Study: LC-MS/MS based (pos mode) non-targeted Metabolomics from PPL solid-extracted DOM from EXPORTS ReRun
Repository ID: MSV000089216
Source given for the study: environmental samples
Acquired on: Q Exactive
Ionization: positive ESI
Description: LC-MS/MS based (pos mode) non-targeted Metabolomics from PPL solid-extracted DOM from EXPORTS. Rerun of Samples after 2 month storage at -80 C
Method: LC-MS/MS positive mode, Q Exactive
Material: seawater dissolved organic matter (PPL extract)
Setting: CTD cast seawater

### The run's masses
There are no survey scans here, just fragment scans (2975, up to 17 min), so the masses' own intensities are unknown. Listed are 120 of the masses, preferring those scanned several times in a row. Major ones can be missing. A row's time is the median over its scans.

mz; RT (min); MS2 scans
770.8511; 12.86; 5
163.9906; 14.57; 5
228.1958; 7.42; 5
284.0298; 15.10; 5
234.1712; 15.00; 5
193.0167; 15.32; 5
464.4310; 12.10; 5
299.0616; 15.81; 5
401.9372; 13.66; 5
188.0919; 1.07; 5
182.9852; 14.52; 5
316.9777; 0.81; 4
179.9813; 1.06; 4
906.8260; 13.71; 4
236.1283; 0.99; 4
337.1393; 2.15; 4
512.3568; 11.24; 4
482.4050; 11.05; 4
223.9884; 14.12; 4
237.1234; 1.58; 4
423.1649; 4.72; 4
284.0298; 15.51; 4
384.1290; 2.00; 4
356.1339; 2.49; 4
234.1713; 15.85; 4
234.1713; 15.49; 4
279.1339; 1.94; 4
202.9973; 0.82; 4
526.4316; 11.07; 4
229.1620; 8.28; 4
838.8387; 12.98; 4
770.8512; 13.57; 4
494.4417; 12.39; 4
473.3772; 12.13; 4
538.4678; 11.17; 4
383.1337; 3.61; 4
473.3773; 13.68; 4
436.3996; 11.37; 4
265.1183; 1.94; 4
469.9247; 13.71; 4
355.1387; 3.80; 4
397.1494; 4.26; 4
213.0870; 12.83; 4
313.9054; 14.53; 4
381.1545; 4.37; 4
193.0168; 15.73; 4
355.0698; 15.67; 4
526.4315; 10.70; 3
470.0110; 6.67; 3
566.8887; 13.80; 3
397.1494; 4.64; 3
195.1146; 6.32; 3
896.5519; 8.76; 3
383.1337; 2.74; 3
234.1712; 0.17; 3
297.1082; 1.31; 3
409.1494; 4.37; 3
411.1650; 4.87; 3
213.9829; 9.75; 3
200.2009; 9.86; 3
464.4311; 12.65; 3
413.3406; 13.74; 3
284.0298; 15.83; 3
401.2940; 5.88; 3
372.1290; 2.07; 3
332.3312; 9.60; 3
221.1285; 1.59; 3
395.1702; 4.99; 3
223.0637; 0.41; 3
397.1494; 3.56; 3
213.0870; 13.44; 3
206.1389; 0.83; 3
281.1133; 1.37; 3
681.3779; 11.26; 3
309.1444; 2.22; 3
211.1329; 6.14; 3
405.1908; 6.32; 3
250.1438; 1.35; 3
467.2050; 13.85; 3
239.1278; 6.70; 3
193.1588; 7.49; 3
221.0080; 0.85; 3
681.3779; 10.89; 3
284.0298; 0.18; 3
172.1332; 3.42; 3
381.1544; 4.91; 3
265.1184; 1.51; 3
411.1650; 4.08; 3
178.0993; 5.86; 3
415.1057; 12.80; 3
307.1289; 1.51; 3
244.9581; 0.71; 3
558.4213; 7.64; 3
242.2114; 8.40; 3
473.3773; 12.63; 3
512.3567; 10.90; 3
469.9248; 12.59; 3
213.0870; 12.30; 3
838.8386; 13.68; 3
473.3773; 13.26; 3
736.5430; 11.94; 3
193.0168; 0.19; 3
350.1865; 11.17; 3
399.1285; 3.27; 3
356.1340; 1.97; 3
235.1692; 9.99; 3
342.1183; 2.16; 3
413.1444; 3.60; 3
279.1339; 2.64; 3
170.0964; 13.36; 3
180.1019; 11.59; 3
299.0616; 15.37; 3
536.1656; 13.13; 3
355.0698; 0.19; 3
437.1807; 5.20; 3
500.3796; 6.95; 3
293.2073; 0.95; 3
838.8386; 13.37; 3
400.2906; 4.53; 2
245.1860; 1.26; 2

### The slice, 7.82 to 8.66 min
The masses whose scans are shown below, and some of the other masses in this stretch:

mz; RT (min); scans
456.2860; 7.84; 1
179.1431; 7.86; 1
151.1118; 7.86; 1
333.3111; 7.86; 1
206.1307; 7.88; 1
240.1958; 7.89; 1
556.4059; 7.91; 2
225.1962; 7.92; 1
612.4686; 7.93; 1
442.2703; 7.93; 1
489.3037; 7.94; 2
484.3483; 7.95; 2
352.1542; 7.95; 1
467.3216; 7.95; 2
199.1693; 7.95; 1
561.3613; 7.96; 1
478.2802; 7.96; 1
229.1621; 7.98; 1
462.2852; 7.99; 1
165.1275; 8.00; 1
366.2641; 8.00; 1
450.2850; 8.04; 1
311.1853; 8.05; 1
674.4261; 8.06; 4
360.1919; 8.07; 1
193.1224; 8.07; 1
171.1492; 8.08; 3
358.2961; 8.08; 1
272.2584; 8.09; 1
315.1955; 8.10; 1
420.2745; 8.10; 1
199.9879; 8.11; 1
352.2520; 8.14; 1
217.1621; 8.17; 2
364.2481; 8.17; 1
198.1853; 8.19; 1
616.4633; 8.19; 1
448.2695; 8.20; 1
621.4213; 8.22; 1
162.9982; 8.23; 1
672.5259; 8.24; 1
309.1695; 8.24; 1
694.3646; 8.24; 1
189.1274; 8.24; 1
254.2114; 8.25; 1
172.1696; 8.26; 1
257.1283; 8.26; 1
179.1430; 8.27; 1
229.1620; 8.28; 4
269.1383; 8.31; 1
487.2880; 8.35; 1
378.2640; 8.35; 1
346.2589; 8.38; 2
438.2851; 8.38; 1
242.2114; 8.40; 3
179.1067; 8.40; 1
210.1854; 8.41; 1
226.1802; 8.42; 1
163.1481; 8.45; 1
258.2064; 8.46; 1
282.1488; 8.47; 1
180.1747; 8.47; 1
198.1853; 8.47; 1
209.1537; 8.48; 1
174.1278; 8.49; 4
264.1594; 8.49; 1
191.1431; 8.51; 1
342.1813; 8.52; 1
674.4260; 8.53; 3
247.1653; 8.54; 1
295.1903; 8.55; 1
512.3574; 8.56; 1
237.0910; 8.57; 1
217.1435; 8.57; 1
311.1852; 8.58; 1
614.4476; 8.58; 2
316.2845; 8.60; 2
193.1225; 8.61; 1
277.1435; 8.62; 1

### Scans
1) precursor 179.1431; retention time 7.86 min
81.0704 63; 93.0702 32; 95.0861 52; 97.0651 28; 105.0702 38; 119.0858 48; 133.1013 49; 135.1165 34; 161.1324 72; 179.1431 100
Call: The ion is C12H19O+.
Possible structures for C12H18O [M+H]+ (probability):
  0.11 2-(cyclohexen-1-yl)cyclohexan-1-one, O=C1CCCCC1C1=CCCCC1
  0.89 something else

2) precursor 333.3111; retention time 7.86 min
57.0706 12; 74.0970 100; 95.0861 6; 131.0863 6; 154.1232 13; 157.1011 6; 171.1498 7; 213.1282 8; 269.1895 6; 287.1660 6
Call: Low-mass fragments fit 131.0863 C10H11+, 95.0861 C7H11+, 74.0970 C4H12N+. Candidate ion formulas, none certain: C18H41N2O3+ 0.33. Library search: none.

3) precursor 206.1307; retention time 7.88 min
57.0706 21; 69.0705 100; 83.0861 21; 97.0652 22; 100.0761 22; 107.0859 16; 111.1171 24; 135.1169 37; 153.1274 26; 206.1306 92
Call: Low-mass fragments fit 153.1274 C10H17O+, 135.1169 C10H15+, 111.1171 C8H15+, 97.0652 C6H9O+, 69.0705 C5H9+. Formula: undetermined. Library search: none.

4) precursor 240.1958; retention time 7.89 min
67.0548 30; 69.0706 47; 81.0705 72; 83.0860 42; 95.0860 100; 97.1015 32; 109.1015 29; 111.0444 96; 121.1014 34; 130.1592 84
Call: The ion is C14H26NO2+.

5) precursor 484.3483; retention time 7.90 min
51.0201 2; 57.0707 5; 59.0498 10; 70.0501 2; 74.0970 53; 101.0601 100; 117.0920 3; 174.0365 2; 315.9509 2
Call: Candidate ion formulas, none certain: C23H50NO9+ 0.68. If C23H50NO9+: peaks explained: 101.0601 C5H9O2+, 59.0498 C3H7O+, 57.0707 C4H9+. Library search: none.

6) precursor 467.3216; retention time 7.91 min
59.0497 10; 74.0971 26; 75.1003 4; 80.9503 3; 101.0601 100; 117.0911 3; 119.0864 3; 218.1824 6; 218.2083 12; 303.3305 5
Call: Low-mass fragments fit 101.0601 C5H9O2+, 74.0971 C4H12N+, 59.0497 C3H7O+. Formula: undetermined. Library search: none.

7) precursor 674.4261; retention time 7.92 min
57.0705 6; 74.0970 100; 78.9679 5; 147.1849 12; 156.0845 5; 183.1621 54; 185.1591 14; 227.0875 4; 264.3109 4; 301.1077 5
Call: Low-mass fragments fit 74.0970 C4H12N+, 57.0705 C4H9+. Candidate ion formulas, none certain: C38H60NO9+ 0.43. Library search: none.

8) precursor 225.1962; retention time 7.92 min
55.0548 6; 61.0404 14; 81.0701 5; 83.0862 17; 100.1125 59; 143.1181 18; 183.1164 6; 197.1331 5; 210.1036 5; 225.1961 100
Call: [M+H]+ of C13H24N2O: Dicyclohexylurea, O=C(NC1CCCCC1)NC1CCCCC1. Likely class: Organic carbonic acids and derivatives.
Possible structures for C13H24N2O [M+H]+ (probability):
  0.96 Dicyclohexylurea, O=C(NC1CCCCC1)NC1CCCCC1
  0.04 something else

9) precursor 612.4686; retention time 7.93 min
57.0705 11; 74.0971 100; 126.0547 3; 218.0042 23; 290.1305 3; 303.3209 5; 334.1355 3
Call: Low-mass fragments fit 74.0971 C4H12N+, 57.0705 C4H9+. Formula: undetermined. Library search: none.

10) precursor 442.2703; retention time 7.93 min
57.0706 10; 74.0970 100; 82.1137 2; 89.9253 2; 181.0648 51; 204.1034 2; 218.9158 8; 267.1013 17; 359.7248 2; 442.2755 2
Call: Candidate ion formulas, none certain: C25H36N3O4+ 0.71. The first would be C25H35N3O4 as [M+H]+. If C25H36N3O4+: fragments: 181.0648 C13H9O+, 74.0970 C4H12N+, 57.0706 C4H9+. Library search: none.

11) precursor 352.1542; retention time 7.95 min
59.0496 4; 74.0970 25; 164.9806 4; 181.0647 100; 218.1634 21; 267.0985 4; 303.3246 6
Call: The ion is C21H22NO4+.

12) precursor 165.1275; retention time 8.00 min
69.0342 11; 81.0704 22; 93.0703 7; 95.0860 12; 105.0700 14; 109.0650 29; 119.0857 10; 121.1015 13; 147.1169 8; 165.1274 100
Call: The ion is C11H17O+.

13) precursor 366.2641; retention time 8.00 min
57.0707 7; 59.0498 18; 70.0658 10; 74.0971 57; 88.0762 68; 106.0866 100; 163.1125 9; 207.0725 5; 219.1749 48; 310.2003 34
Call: Likely formula C21H35NO4 ([M+H]+, ion C21H36NO4+).
Possible structures for C21H35NO4 [M+H]+ (probability):
  0.45 CC(C)(C)c1cc(CCC(=O)N(CCO)CCO)cc(C(C)(C)C)c1O
  0.55 something else

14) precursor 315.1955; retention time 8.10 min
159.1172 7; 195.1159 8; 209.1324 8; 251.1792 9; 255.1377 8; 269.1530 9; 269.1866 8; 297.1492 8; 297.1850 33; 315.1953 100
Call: Peaks explained: 297.1850 C20H25O2+, 251.1792 C19H23+, 209.1324 C16H17+, 159.1172 C12H15+. The ion is C20H27O3+.

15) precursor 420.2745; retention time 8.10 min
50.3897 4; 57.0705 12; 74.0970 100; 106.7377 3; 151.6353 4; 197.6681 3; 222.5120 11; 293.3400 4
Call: Fragment formulas: 74.0970 C4H12N+, 57.0705 C4H9+. Best ion formula, uncertain: C24H38NO5+.
Possible structures for C24H37NO5 [M+H]+ (probability):
  0.10 CCOC(Cc1ccc(OC(C)C(=O)N(CC(C)C)C2CCCCC2)cc1)C(=O)O
  0.90 something else

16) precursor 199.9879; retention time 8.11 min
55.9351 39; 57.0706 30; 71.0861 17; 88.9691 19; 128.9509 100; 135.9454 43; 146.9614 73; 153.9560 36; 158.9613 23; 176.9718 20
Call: Reads as inorganic or metal-containing ion.

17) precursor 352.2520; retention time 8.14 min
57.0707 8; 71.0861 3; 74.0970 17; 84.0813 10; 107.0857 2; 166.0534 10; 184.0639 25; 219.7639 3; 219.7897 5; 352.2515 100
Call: The ion is C17H38NO4S+.

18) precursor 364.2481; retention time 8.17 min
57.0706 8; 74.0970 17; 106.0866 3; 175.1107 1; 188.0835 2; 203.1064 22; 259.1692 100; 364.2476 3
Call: Peaks explained: 259.1692 C17H23O2+, 203.1064 C13H15O2+, 74.0970 C4H12N+, 57.0706 C4H9+. Likely formula C21H33NO4 ([M+H]+, ion C21H34NO4+).
Possible structures for C21H33NO4 [M+H]+ (probability):
  0.21 CC(C)(C)c1cc(C=CC(=O)N(CCO)CCO)cc(C(C)(C)C)c1O (in silico)
  0.79 something else

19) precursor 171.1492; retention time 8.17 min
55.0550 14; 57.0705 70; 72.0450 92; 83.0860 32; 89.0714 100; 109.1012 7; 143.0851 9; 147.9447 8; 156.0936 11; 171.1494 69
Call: Assigned product ions: 109.1012 C8H13+, 89.0714 C3H9N2O+, 83.0860 C6H11+, 72.0450 C3H6NO+, 57.0705 C4H9+, 55.0550 C4H7+. Likely formula C9H18N2O ([M+H]+, ion C9H19N2O+).
Possible structures for C9H18N2O [M+H]+ (probability):
  0.48 3-Cyclohexyl-1,1-dimethylurea, CN(C)C(=O)NC1CCCCC1
  0.52 something else

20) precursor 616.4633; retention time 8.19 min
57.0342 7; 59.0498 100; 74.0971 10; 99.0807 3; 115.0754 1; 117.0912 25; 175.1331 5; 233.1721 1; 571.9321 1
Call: Fragment formulas: 117.0912 C6H13O2+, 59.0498 C3H7O+, 57.0342 C3H5O+. [M+NH4]+ of C30H62O11, probably PPG (10), CC(O)COC(C)COC(C)COC(C)COC(C)COC(C)COC(C)COC(C)COC(C)COC(C)CO. Likely class: Organooxygen compounds.
Possible structures for C30H62O11 [M+NH4]+ (probability):
  0.81 PPG (10), CC(O)COC(C)COC(C)COC(C)COC(C)COC(C)COC(C)COC(C)COC(C)COC(C)CO
  0.06 CC(O)COC(C)COC(C)COC(C)COC(C)COCC(C)OCC(C)OCC(C)OCC(C)OCC(C)O
  0.13 something else

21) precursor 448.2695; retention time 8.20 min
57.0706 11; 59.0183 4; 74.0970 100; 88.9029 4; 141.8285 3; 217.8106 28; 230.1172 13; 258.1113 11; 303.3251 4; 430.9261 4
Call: Low-mass fragments fit 74.0970 C4H12N+. Candidate ion formulas, none certain: C25H38NO6+ 0.18. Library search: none.

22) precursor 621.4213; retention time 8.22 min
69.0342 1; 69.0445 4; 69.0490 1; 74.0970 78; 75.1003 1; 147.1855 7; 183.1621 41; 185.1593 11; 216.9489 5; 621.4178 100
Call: Low-mass fragments fit 74.0970 C4H12N+, 69.0445 C3H5N2+. Formula: undetermined. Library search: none.

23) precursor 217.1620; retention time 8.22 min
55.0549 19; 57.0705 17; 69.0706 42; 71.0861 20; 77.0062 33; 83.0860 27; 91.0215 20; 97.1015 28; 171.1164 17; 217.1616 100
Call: Best ion formula, uncertain: C12H25OS+.

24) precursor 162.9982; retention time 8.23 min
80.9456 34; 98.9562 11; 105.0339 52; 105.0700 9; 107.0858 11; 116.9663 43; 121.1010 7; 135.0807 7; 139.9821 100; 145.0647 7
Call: Reads as inorganic or metal-containing ion. A better scan would help confirm this.

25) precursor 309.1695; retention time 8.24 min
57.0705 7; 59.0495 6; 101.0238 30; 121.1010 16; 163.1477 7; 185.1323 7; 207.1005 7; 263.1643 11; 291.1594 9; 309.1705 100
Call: Assigned ions: 121.1010 C9H13+, 101.0238 C4H5O3+. The ion is C17H25O5+.
Possible structures for C17H24O5 [M+H]+ (probability):
  0.24 CC(=O)C1=C(C)C2CCC(C)C3CCC4(C)OOC23C(O1)O4
  0.06 C=CCC1C(=O)OC2OC3(C)CCC4C(C)CCC1C24OO3
  0.70 something else

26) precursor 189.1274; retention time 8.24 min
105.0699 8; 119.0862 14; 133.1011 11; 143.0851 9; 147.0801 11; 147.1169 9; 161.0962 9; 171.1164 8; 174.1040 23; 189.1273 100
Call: Assigned product ions: 133.1011 C10H13+, 119.0862 C9H11+. The ion is C13H17O+.

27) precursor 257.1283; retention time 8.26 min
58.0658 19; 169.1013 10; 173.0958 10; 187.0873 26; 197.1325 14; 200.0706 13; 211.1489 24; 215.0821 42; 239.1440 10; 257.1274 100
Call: Mass differences fit C3H6 to 215.0821. Low-mass fragments fit 169.1013 C13H13+. Formula: undetermined. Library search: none.

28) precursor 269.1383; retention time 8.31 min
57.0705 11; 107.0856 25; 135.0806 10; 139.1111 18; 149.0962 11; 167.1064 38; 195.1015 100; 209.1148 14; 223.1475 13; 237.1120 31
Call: Mass differences fit CH4O to 237.1120, C6H10O5 to 107.0856. Likely formula C14H20O5 ([M+H]+, ion C14H21O5+).
Possible structures for C14H20O5 [M+H]+ (probability):
  0.16 COC(=O)CCc1oc(CCC(=O)OC)c(C)c1C
  0.06 COC(=O)CC1C2(C)CCCC1(C(=O)OC)CC2=O
  0.78 something else

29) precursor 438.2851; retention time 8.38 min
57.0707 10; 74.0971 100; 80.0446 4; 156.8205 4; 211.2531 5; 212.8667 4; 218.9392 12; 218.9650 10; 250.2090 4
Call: Best ion formula, uncertain: C24H40NO6+.

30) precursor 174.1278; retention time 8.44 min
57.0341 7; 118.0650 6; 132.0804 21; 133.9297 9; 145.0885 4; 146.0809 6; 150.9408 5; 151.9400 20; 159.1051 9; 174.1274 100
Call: Mass differences fit C3H6 to 132.0804, C4H8 to 118.0650. [M+H]+ of C12H15N, probably 2,2,4-Trimethyl-1,2-dihydroquinoline, CC1=CC(C)(C)Nc2ccccc21.

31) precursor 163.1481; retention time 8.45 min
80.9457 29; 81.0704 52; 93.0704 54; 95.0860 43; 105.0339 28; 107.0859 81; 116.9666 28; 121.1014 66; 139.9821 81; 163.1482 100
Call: Mass differences fit C3H6 to 121.1014, C4H8 to 107.0859, C5H8 to 95.0860. Fragments: 121.1014 C9H13+, 107.0859 C8H11+. The ion is C12H19+.

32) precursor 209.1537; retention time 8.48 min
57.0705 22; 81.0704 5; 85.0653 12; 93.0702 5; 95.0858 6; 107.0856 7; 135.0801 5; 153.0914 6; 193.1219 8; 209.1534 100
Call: The ion is C13H21O2+.

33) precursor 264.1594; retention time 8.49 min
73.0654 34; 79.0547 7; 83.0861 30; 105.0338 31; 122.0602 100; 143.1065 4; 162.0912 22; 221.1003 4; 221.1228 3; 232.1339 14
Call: Assigned product ions: 122.0602 C7H8NO+, 105.0338 C7H5O+, 73.0654 C4H9O+. Likely formula C15H21NO3 ([M+H]+, ion C15H22NO3+).
Possible structures for C15H21NO3 [M+H]+ (probability):
  0.19 COC(=O)C(C)(C)C(C)(C)NC(=O)c1ccccc1 (in silico)
  0.81 something else

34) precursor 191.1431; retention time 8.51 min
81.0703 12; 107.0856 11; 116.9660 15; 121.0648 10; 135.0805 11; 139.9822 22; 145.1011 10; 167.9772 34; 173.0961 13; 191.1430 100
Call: Mass differences fit C2H6O to 145.1011, C4H8 to 135.0805. The ion is C13H19O+.

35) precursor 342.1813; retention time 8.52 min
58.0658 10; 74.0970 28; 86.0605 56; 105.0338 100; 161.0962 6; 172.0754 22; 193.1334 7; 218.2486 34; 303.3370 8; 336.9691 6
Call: Low-mass fragments fit 161.0962 C11H13O+, 86.0605 C4H8NO+, 74.0970 C4H12N+. Formula: undetermined. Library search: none.

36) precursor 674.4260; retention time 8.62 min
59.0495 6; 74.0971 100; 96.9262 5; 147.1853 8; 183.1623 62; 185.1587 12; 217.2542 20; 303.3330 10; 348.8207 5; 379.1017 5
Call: Low-mass fragments fit 74.0971 C4H12N+, 59.0495 C3H7O+. Candidate ion formulas, none certain: C38H60NO9+ 0.40. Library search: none.

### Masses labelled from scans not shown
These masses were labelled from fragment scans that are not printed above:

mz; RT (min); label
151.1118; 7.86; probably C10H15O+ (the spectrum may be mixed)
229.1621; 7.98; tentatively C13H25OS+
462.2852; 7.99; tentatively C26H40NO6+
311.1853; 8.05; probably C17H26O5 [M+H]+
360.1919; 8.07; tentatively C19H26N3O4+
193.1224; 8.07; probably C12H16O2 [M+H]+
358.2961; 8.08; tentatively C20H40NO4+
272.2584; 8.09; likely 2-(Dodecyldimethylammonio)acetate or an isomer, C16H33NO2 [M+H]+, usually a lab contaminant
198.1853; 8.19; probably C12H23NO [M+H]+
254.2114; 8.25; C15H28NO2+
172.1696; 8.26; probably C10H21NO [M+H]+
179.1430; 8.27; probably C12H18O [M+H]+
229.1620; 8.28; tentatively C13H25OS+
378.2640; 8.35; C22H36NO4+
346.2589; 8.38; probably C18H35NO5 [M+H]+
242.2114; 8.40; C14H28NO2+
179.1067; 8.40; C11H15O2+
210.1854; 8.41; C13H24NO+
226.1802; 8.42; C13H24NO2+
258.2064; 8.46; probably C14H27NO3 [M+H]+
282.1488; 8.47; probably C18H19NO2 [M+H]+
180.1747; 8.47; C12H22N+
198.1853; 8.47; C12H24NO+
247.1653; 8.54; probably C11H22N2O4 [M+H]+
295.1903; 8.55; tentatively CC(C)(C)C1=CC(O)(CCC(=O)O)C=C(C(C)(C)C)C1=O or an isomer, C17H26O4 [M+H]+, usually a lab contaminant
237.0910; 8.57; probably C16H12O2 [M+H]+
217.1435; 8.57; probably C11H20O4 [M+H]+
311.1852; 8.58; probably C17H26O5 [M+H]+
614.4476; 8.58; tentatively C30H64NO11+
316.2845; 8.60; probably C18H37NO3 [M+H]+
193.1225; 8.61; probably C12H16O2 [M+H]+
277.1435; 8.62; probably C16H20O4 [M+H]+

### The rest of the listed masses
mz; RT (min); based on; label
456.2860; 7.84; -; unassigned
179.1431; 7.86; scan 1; C12H19O+
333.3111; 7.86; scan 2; unassigned
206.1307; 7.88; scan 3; unassigned
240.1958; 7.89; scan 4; C14H26NO2+
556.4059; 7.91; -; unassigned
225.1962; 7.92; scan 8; Dicyclohexylurea, C13H24N2O [M+H]+, usually a lab contaminant
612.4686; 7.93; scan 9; unassigned
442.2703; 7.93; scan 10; unassigned
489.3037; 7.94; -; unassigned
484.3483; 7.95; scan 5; unassigned
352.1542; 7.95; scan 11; C21H22NO4+
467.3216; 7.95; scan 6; unassigned
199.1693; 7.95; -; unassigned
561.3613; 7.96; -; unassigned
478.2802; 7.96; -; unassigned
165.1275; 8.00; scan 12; C11H17O+
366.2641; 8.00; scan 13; probably C21H35NO4 [M+H]+
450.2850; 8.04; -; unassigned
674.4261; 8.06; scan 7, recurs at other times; unassigned (perhaps background, or a peak's tail)
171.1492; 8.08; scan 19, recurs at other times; probably C9H18N2O [M+H]+ (perhaps background, or a peak's tail)
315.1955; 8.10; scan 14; C20H27O3+
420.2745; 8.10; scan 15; tentatively C24H38NO5+
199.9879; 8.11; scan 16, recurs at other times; probably an inorganic or metal-containing ion (perhaps background, or a peak's tail)
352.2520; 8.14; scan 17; C17H38NO4S+
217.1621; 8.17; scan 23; tentatively C12H25OS+
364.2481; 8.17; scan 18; probably C21H33NO4 [M+H]+
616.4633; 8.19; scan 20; likely PPG (10), C30H62O11 [M+NH4]+, usually a lab contaminant
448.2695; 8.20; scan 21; unassigned
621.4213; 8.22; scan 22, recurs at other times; unassigned (perhaps background, or a peak's tail)
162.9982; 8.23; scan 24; probably an inorganic or metal-containing ion
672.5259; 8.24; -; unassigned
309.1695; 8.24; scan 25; C17H25O5+
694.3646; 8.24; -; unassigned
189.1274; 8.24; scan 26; C13H17O+
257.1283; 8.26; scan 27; unassigned
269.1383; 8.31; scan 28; probably C14H20O5 [M+H]+
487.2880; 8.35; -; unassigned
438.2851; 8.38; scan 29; tentatively C24H40NO6+
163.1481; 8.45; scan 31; C12H19+
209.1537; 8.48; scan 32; C13H21O2+
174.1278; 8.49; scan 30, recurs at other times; likely 2,2,4-Trimethyl-1,2-dihydroquinoline, C12H15N [M+H]+, usually a lab contaminant (perhaps background, or a peak's tail)
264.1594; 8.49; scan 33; probably C15H21NO3 [M+H]+
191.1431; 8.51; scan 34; probably C13H19O+
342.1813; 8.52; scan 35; unassigned
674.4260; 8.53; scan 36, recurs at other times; unassigned (perhaps background, or a peak's tail)
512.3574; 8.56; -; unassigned